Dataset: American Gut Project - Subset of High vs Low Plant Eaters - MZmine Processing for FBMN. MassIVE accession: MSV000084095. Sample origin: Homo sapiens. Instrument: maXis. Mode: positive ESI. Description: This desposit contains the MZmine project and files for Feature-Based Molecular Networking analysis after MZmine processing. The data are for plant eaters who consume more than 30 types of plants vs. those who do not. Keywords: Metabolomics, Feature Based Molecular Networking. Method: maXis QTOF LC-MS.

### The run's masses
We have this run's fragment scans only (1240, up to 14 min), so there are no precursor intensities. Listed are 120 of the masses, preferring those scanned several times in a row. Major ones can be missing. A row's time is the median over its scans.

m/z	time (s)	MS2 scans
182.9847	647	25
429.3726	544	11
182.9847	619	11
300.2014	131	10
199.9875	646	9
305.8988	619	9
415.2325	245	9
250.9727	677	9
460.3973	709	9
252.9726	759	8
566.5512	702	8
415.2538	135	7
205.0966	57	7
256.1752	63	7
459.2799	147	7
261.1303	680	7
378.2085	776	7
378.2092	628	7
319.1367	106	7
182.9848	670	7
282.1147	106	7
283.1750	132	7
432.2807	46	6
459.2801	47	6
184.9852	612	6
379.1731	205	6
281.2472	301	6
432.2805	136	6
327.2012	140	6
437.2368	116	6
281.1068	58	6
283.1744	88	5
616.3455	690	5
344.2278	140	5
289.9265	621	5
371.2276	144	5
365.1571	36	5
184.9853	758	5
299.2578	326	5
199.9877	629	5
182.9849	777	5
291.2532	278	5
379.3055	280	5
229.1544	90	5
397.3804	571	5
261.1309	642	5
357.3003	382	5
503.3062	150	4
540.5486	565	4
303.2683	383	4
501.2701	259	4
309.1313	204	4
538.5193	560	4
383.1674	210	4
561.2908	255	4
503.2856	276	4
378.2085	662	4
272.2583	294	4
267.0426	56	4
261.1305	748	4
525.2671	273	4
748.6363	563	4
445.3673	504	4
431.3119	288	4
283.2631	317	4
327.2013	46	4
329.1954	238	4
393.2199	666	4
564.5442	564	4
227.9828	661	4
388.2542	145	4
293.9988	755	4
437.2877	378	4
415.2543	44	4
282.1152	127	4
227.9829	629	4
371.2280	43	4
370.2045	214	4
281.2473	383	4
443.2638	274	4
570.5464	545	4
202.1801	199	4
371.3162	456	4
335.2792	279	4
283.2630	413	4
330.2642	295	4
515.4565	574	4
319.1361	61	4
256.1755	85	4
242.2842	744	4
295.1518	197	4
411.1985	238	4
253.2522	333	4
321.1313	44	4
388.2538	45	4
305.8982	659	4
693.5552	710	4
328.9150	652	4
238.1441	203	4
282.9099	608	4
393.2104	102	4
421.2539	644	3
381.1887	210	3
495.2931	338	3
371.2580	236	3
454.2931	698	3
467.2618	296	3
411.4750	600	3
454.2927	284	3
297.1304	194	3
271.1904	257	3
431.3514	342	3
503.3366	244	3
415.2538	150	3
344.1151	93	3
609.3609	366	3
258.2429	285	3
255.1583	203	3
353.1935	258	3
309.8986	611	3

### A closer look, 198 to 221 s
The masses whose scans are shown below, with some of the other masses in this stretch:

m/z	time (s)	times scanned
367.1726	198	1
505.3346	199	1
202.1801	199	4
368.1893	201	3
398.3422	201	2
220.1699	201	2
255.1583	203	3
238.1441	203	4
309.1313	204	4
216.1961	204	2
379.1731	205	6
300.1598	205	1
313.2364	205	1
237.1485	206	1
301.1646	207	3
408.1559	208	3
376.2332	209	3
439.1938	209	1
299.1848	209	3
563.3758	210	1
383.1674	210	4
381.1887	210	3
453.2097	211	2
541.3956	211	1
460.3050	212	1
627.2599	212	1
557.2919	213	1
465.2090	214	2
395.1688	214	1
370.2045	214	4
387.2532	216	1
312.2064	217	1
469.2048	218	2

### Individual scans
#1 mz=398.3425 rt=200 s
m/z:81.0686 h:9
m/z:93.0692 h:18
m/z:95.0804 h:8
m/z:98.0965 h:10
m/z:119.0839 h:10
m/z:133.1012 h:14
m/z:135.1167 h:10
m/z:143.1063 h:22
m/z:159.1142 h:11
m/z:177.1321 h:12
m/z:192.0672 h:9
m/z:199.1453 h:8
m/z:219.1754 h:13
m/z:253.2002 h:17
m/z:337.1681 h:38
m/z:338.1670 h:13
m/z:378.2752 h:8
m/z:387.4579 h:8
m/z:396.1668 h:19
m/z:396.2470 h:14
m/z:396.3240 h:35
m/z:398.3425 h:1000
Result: By mass alone: 143.1063 C8H15O2+, 93.0692 C7H9+.

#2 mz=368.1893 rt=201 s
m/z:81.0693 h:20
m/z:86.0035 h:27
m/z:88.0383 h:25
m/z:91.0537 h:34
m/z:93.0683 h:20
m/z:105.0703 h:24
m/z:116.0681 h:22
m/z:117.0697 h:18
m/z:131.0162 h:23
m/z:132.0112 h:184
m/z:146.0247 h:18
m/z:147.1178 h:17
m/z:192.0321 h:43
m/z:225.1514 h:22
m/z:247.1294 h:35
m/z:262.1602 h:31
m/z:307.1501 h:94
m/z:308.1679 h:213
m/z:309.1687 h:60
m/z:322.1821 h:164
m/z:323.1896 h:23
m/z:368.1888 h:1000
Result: Ion C19H30NO4S+, likely [M+H]+ of C19H29NO4S; structure open. This scan alone may not settle the call. (p = 0.82).
Assigned peaks: m/z 81.0693 C6H9+ | m/z 88.0383 C3H6NO2+ | m/z 91.0537 C7H7+ | m/z 117.0697 C9H9+ | m/z 131.0162 C5H7O2S+ | m/z 132.0112 C4H6NO2S+ | m/z 192.0321 C6H10NO4S+ | m/z 262.1602 C16H24NS+ | m/z 322.1821 C18H28NO2S+ | m/z 323.1896 C18H29NO2S+• | m/z 368.1888 precursor

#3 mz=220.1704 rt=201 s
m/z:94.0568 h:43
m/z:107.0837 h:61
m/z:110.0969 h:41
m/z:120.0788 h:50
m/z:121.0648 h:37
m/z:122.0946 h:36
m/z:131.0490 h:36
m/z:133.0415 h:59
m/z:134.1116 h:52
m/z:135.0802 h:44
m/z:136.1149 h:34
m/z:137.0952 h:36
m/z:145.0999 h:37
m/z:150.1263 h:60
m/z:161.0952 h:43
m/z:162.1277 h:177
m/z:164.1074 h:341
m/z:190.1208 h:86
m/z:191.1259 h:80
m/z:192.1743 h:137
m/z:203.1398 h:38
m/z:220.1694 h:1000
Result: Losses from the precursor: CO to 192.1743, C4H8 to 164.1074, C3H9N to 161.0952. By mass alone: 137.0952 C9H13O+.

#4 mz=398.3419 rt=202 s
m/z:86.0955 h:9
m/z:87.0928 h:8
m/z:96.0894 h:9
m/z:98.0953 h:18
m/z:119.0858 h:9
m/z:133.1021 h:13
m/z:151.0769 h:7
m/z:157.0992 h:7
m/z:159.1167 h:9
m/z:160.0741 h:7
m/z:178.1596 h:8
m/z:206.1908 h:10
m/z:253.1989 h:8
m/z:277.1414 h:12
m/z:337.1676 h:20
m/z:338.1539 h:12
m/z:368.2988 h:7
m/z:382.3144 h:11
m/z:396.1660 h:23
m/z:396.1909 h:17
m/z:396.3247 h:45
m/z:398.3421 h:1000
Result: By mass alone: 86.0955 C5H12N+. Commonly read as 86.0955 (leucine or isoleucine immonium), though other structures fit.

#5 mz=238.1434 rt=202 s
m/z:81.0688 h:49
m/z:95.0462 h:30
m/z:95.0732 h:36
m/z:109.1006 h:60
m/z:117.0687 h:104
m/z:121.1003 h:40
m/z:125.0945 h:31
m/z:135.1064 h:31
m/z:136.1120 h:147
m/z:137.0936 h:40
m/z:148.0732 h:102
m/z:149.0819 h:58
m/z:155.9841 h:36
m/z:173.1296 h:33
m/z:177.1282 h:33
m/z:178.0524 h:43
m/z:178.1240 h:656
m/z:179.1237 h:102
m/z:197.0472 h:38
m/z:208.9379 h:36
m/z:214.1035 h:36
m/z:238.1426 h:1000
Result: Best ion formula, uncertain: C13H20NO3+.

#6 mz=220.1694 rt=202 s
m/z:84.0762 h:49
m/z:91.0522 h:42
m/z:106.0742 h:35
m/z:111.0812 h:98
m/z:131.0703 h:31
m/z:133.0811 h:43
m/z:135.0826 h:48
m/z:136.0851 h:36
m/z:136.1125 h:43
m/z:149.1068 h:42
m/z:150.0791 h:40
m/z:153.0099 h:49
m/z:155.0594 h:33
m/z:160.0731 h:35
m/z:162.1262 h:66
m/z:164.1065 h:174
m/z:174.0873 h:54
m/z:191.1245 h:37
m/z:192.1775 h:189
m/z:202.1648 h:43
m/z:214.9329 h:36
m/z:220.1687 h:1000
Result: Best ion formula, uncertain: C14H22NO+.

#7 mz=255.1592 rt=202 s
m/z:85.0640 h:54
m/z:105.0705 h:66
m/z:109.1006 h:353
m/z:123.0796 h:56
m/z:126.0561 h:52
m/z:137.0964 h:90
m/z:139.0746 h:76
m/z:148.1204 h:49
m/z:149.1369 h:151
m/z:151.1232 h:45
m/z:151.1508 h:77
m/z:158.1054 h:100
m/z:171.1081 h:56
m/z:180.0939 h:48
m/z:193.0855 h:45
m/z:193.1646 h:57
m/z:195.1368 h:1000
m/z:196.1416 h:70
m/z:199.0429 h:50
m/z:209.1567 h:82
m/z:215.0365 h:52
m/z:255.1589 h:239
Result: Best ion formula, uncertain: C14H23O4+. (p = 0.77).
Assigned peaks: m/z 85.0640 C5H9O+ | m/z 109.1006 C8H13+ | m/z 123.0796 C8H11O+ | m/z 139.0746 C8H11O2+ | m/z 193.0855 C11H13O3+ | m/z 195.1368 C12H19O2+ | m/z 255.1589 precursor

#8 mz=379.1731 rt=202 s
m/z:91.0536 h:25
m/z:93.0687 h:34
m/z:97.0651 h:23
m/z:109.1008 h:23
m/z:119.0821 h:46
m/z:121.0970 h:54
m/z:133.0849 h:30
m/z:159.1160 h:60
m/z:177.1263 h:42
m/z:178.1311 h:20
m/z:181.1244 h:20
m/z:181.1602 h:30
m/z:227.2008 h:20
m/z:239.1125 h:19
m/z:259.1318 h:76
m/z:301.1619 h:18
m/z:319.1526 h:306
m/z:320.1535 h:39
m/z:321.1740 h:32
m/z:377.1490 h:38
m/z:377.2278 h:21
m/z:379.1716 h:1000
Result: Ion C18H28NaO7+, likely [M+Na]+ of C18H28O7; structure open. This scan alone may not settle the call. (p = 0.74).
Assigned peaks: m/z 91.0536 C7H7+ | m/z 93.0687 C7H9+ | m/z 97.0651 C6H9O+ | m/z 109.1008 C8H13+ | m/z 133.0849 C6H13O3+ | m/z 159.1160 C12H15+ | m/z 177.1263 C12H17O+ | m/z 259.1318 C16H19O3+ | m/z 301.1619 C15H25O6+ | m/z 319.1526 C18H23O5+ | m/z 379.1716 precursor

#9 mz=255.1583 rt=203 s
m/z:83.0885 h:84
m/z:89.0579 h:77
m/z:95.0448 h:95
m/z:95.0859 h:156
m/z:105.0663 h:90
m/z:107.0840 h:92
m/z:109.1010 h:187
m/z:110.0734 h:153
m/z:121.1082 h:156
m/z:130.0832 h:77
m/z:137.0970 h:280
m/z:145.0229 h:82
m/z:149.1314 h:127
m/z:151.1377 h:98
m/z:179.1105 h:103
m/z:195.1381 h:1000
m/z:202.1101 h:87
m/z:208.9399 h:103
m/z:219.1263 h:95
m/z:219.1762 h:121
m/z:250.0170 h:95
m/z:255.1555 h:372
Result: Ion formula C14H23O4+; adduct and structure open. This scan alone may not settle the call.

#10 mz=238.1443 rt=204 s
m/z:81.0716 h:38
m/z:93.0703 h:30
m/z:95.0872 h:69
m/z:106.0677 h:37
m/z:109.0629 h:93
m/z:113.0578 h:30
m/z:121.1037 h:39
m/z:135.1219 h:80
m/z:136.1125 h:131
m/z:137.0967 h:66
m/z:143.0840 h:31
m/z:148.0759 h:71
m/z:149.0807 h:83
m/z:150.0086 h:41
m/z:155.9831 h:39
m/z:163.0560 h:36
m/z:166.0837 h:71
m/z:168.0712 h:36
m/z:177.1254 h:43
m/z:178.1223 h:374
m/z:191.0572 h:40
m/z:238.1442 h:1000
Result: Losses from the precursor: C2H4O2 to 178.1223.

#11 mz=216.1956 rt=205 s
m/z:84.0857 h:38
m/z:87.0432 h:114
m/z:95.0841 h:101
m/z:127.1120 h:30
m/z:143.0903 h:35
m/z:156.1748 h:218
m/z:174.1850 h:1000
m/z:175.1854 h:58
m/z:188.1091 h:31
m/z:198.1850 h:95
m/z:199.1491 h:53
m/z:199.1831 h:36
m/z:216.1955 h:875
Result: Ion C12H26NO2+, likely [M+H]+ of C12H25NO2; structure open. This scan alone may not settle the call. (p = 0.80).
Assigned peaks: m/z 87.0432 C4H7O2+ | m/z 95.0841 C7H11+ | m/z 156.1748 C10H22N+ | m/z 174.1850 C10H24NO+ | m/z 198.1850 C12H24NO+ | m/z 216.1955 precursor

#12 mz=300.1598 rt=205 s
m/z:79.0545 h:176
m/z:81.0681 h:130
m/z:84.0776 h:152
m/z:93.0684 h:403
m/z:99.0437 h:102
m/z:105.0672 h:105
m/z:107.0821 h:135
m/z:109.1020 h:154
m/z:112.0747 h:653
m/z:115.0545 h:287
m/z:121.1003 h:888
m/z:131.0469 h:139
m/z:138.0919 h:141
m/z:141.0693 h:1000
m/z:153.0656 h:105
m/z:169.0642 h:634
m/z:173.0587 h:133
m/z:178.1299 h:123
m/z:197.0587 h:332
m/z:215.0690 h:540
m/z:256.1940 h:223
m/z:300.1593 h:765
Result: Best ion formula, uncertain: C18H22NO3+. This scan alone may not settle the call. (p = 0.78).
Assigned peaks: m/z 79.0545 C6H7+ | m/z 93.0684 C7H9+ | m/z 99.0437 C5H7O2+ | m/z 112.0747 C6H10NO+ | m/z 115.0545 C9H7+ | m/z 121.1003 C9H13+ | m/z 141.0693 C11H9+ | m/z 169.0642 C12H9O+ | m/z 173.0587 C11H9O2+ | m/z 197.0587 C13H9O2+ | m/z 215.0690 C13H11O3+ | m/z 300.1593 precursor

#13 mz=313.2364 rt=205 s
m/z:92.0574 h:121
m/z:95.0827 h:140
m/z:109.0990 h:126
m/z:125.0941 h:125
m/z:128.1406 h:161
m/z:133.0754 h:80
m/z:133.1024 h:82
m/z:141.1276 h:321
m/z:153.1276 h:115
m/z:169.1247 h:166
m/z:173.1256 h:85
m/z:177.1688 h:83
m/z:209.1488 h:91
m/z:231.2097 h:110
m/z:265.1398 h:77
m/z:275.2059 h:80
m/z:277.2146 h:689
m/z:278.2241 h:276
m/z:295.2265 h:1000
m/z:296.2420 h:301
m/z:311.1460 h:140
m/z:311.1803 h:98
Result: Best ion formula, uncertain: C18H33O4+. This scan alone may not settle the call.

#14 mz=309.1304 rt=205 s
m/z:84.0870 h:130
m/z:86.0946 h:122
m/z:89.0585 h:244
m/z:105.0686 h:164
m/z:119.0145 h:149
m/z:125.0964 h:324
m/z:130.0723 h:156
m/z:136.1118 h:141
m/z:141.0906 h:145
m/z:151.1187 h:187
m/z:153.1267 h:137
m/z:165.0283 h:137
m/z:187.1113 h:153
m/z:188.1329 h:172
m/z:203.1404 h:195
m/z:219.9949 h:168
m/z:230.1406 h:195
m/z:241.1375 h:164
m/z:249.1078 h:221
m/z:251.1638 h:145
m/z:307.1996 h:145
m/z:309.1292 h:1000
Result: Losses from the precursor: C2H4O2 to 249.1078. By mass alone: 153.1267 C10H17O+, 141.0906 C8H13O2+, 136.1118 C9H14N+.

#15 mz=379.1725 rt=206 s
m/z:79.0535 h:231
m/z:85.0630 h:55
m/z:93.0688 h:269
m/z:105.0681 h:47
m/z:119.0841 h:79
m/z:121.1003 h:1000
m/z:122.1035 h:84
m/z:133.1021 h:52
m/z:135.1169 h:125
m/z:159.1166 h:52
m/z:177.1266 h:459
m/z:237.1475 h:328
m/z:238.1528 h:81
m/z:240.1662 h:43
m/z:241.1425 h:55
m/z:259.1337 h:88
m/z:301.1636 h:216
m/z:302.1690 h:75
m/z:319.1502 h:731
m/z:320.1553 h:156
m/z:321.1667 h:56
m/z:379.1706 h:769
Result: Ion C18H28NaO7+, likely [M+Na]+ of C18H28O7; structure open. (p = 0.98). Likely class: Carboxylic acids and derivatives.
Assigned peaks: m/z 79.0535 C6H7+ | m/z 93.0688 C7H9+ | m/z 119.0841 C9H11+ | m/z 121.1003 C9H13+ | m/z 135.1169 C10H15+ | m/z 159.1166 C12H15+ | m/z 177.1266 C12H17O+ | m/z 237.1475 C14H21O3+ | m/z 241.1425 C13H21O4+ | m/z 301.1636 C15H25O6+ | m/z 319.1502 C16H24NaO5+ | m/z 379.1706 precursor

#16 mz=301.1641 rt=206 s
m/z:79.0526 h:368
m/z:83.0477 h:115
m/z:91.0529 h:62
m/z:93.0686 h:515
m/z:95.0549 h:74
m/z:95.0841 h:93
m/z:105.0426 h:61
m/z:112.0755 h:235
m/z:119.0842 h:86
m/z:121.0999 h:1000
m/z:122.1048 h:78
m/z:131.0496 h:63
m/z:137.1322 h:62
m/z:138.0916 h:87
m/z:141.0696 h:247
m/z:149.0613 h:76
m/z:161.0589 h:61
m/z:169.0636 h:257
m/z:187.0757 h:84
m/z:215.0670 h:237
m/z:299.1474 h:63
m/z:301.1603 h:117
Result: Ion formula C15H25O6+; adduct and structure open. (p = 0.93).
Assigned peaks: m/z 83.0477 C5H7O+ | m/z 91.0529 C7H7+ | m/z 93.0686 C7H9+ | m/z 95.0841 C7H11+ | m/z 119.0842 C9H11+ | m/z 121.0999 C9H13+ | m/z 137.1322 C10H17+ | m/z 141.0696 C11H9+ | m/z 161.0589 C10H9O2+ | m/z 169.0636 C12H9O+ | m/z 301.1603 precursor

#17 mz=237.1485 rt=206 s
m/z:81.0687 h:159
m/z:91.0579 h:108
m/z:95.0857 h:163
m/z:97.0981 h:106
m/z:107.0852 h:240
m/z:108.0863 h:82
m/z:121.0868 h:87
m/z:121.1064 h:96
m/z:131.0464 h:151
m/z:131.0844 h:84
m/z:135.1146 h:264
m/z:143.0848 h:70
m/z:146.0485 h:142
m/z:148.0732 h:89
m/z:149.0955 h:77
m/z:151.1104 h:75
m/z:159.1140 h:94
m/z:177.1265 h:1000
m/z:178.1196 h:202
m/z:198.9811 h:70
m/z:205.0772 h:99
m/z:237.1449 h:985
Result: Losses from the precursor: C2H4O2 to 177.1265. By mass alone: 151.1104 C10H15O+, 149.0955 C10H13O+, 131.0844 C10H11+, 107.0852 C8H11+. Ranked ion formulas (unconfirmed): C14H21O3+ 0.20.

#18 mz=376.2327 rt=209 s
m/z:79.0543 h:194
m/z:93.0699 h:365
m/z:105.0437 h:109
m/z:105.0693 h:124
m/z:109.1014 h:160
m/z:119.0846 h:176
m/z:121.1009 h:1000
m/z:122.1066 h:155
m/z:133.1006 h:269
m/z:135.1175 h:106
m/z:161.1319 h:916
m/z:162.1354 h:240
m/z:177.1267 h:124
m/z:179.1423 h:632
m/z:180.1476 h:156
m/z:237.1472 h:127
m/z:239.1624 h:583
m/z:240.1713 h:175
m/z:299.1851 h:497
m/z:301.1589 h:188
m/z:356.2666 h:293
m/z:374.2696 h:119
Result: Ion C18H34NO7+, likely [M+NH4]+ of C18H30O7; structure open. (p = 0.95).
Assigned peaks: m/z 79.0543 C6H7+ | m/z 93.0699 C7H9+ | m/z 105.0693 C8H9+ | m/z 109.1014 C8H13+ | m/z 119.0846 C9H11+ | m/z 121.1009 C9H13+ | m/z 133.1006 C10H13+ | m/z 161.1319 C12H17+ | m/z 177.1267 C12H17O+ | m/z 179.1423 C12H19O+ | m/z 239.1624 C14H23O3+

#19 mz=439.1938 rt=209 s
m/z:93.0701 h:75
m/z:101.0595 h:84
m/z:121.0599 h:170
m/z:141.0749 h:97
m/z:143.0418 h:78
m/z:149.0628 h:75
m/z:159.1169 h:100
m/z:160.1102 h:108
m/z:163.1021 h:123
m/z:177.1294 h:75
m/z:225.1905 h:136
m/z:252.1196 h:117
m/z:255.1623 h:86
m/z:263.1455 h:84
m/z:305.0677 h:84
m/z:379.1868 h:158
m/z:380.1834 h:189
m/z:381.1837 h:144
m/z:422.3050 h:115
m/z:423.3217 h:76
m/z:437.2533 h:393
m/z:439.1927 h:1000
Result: Best ion formula, uncertain: C20H32NaO9+. This scan alone may not settle the call.

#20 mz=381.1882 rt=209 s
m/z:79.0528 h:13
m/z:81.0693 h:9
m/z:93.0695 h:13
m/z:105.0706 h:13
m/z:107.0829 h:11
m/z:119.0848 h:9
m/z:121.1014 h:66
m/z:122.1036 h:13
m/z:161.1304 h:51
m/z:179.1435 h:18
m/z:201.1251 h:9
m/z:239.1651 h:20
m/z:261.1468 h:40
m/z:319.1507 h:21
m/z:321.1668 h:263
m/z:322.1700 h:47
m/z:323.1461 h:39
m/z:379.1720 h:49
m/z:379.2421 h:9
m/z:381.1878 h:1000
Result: Appears at about the same time as scan 18, and the two masses fit one molecule, C18H30O7, as [M+NH4]+ there and [M+Na]+ here. That would make the ion C18H30NaO7+.
Assigned peaks: m/z 79.0528 C6H7+ | m/z 93.0695 C7H9+ | m/z 121.1014 C9H13+ | m/z 261.1468 C16H21O3+ | m/z 319.1507 C16H24NaO5+ | m/z 321.1668 C18H25O5+ | m/z 381.1878 precursor

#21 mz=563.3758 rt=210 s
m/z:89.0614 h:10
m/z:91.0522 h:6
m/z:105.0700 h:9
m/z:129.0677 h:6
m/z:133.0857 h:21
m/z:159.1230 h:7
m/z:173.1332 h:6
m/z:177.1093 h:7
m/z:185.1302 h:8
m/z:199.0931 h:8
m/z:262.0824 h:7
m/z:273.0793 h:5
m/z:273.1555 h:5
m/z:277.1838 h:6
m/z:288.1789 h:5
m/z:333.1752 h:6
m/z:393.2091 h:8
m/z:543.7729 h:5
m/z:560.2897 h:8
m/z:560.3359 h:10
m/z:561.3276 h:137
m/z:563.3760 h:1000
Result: Best ion formula, uncertain: C27H56NaO10+. Another ion of the same compound would help confirm this.

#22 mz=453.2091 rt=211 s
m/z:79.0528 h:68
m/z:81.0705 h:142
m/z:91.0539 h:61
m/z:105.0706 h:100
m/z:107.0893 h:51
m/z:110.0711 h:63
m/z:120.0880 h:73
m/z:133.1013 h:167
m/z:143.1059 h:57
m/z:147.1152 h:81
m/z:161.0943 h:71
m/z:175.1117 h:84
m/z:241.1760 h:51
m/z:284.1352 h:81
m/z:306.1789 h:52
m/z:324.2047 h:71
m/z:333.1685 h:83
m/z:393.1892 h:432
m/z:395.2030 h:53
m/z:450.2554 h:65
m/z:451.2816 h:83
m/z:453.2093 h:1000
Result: Best ion formula, uncertain: C21H34NaO9+. This scan alone may not settle the call. (p = 0.78).
Assigned peaks: m/z 79.0528 C6H7+ | m/z 91.0539 C7H7+ | m/z 133.1013 C10H13+ | m/z 143.1059 C8H15O2+ | m/z 147.1152 C11H15+ | m/z 161.0943 C11H13O+ | m/z 175.1117 C12H15O+ | m/z 241.1760 C12H26NaO3+ | m/z 333.1685 C19H25O5+ | m/z 393.1892 C21H29O7+ | m/z 395.2030 C21H31O7+ | m/z 453.2093 precursor

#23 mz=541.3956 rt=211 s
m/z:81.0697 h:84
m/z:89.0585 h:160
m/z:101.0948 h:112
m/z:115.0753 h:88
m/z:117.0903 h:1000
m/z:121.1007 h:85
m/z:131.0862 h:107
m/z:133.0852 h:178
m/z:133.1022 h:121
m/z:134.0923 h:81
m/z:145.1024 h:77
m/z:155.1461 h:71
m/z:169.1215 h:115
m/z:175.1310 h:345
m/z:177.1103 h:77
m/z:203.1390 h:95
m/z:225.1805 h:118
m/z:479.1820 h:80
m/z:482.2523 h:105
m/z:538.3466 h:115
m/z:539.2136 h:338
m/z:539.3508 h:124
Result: Likely PPG (9), CC(O)COC(C)COC(C)COC(C)COC(C)COC(C)COC(C)COC(C)COC(C)CO (C27H56O10, [M+H]+). (p = 0.82).
Assigned peaks: m/z 81.0697 C6H9+ | m/z 89.0585 C4H9O2+ | m/z 101.0948 C6H13O+ | m/z 115.0753 C6H11O2+ | m/z 117.0903 C6H13O2+ | m/z 121.1007 C9H13+ | m/z 133.0852 C6H13O3+ | m/z 169.1215 C10H17O2+ | m/z 175.1310 C9H19O3+ | m/z 177.1103 C8H17O4+
Chance of each structure for C27H56O10 [M+H]+: PPG (9), CC(O)COC(C)COC(C)COC(C)COC(C)COC(C)COC(C)COC(C)COC(C)CO (0.82) | something else (0.18)

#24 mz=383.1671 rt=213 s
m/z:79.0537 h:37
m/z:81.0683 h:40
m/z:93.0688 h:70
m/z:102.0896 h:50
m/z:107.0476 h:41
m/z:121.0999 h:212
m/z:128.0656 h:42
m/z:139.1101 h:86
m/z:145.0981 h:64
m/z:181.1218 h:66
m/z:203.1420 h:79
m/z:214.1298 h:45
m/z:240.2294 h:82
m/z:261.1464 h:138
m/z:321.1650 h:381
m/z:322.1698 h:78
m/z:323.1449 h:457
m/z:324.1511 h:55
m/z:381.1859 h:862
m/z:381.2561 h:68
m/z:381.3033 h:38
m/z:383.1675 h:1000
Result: Ion C17H28NaO8+, likely [M+Na]+ of C17H28O8; structure open. (p = 0.94). Likely class: Carboxylic acids and derivatives.
Assigned peaks: m/z 79.0537 C6H7+ | m/z 93.0688 C7H9+ | m/z 107.0476 C7H7O+ | m/z 121.0999 C9H13+ | m/z 139.1101 C9H15O+ | m/z 181.1218 C11H17O2+ | m/z 203.1420 C14H19O+ | m/z 261.1464 C16H21O3+ | m/z 321.1650 C16H26NaO5+ | m/z 323.1449 C15H24NaO6+ | m/z 383.1675 precursor
Chance of each structure for C17H28O8 [M+Na]+: 4,6,8-triacetyloxynonan-2-yl acetate, CC(=O)OC(C)CC(CC(CC(C)OC(C)=O)OC(C)=O)OC(C)=O (0.25) | [5-acetyloxy-3,3-bis(2-acetyloxyethyl)pentyl] acetate, CC(=O)OCCC(CCOC(C)=O)(CCOC(C)=O)CCOC(C)=O (0.23) | [(2R,3R,4R,5S)-3,4,5-triacetyloxynonan-2-yl] acetate, CCCCC(OC(C)=O)C(OC(C)=O)C(OC(C)=O)C(C)OC(C)=O (0.08) | something else (0.44)

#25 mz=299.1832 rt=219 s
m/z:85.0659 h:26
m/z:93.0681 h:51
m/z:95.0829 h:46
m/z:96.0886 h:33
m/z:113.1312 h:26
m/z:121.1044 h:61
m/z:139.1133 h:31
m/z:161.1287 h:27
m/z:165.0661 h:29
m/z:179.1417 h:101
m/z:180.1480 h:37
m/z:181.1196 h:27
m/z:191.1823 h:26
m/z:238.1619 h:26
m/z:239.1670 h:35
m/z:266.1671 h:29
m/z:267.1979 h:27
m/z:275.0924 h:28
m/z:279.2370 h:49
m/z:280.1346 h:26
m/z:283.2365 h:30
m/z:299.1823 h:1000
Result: Best ion formula, uncertain: C14H28NaO5+. Another ion of the same compound would help confirm this.

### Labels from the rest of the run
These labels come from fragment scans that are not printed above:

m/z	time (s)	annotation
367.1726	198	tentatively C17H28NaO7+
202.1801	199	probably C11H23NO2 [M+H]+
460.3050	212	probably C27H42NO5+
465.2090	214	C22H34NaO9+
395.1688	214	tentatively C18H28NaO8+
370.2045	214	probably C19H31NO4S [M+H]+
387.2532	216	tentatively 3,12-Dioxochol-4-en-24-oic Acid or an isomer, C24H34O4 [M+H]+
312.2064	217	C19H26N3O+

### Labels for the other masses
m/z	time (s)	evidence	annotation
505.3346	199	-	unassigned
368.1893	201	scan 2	probably C19H29NO4S [M+H]+
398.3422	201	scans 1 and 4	unassigned
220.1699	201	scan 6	tentatively C14H22NO+
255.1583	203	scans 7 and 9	tentatively C14H23O4+
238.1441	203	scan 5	tentatively C13H20NO3+
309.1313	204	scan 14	unassigned
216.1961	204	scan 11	probably C12H25NO2 [M+H]+
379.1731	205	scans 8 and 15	probably C18H28O7 [M+Na]+
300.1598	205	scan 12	tentatively C18H22NO3+
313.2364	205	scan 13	tentatively C18H33O4+
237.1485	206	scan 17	unassigned
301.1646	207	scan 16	C15H25O6+
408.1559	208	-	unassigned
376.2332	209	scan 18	probably C18H30O7 [M+NH4]+
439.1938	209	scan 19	tentatively C20H32NaO9+
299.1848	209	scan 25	tentatively C14H28NaO5+
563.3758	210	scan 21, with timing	probably [M+Na]+ of the molecule that gives 541.3956 (likely PPG (9)), usually a lab contaminant
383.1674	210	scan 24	probably C17H28O8 [M+Na]+
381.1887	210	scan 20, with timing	probably [M+Na]+ of the molecule that gives 376.2332 (C18H30O7)
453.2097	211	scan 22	tentatively C21H34NaO9+
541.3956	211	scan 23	likely PPG (9), C27H56O10 [M+H]+, usually a lab contaminant
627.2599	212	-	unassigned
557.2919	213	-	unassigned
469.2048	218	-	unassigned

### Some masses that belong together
- At 209 s, 2 masses probably come from one molecule, C18H30O7: 376.2332 [M+NH4]+ and 381.1887 [M+Na]+.
- At 211 s, 2 masses probably come from one molecule, likely PPG (9) (C27H56O10), usually a lab contaminant: 541.3956 [M+H]+ and 563.3758 [M+Na]+.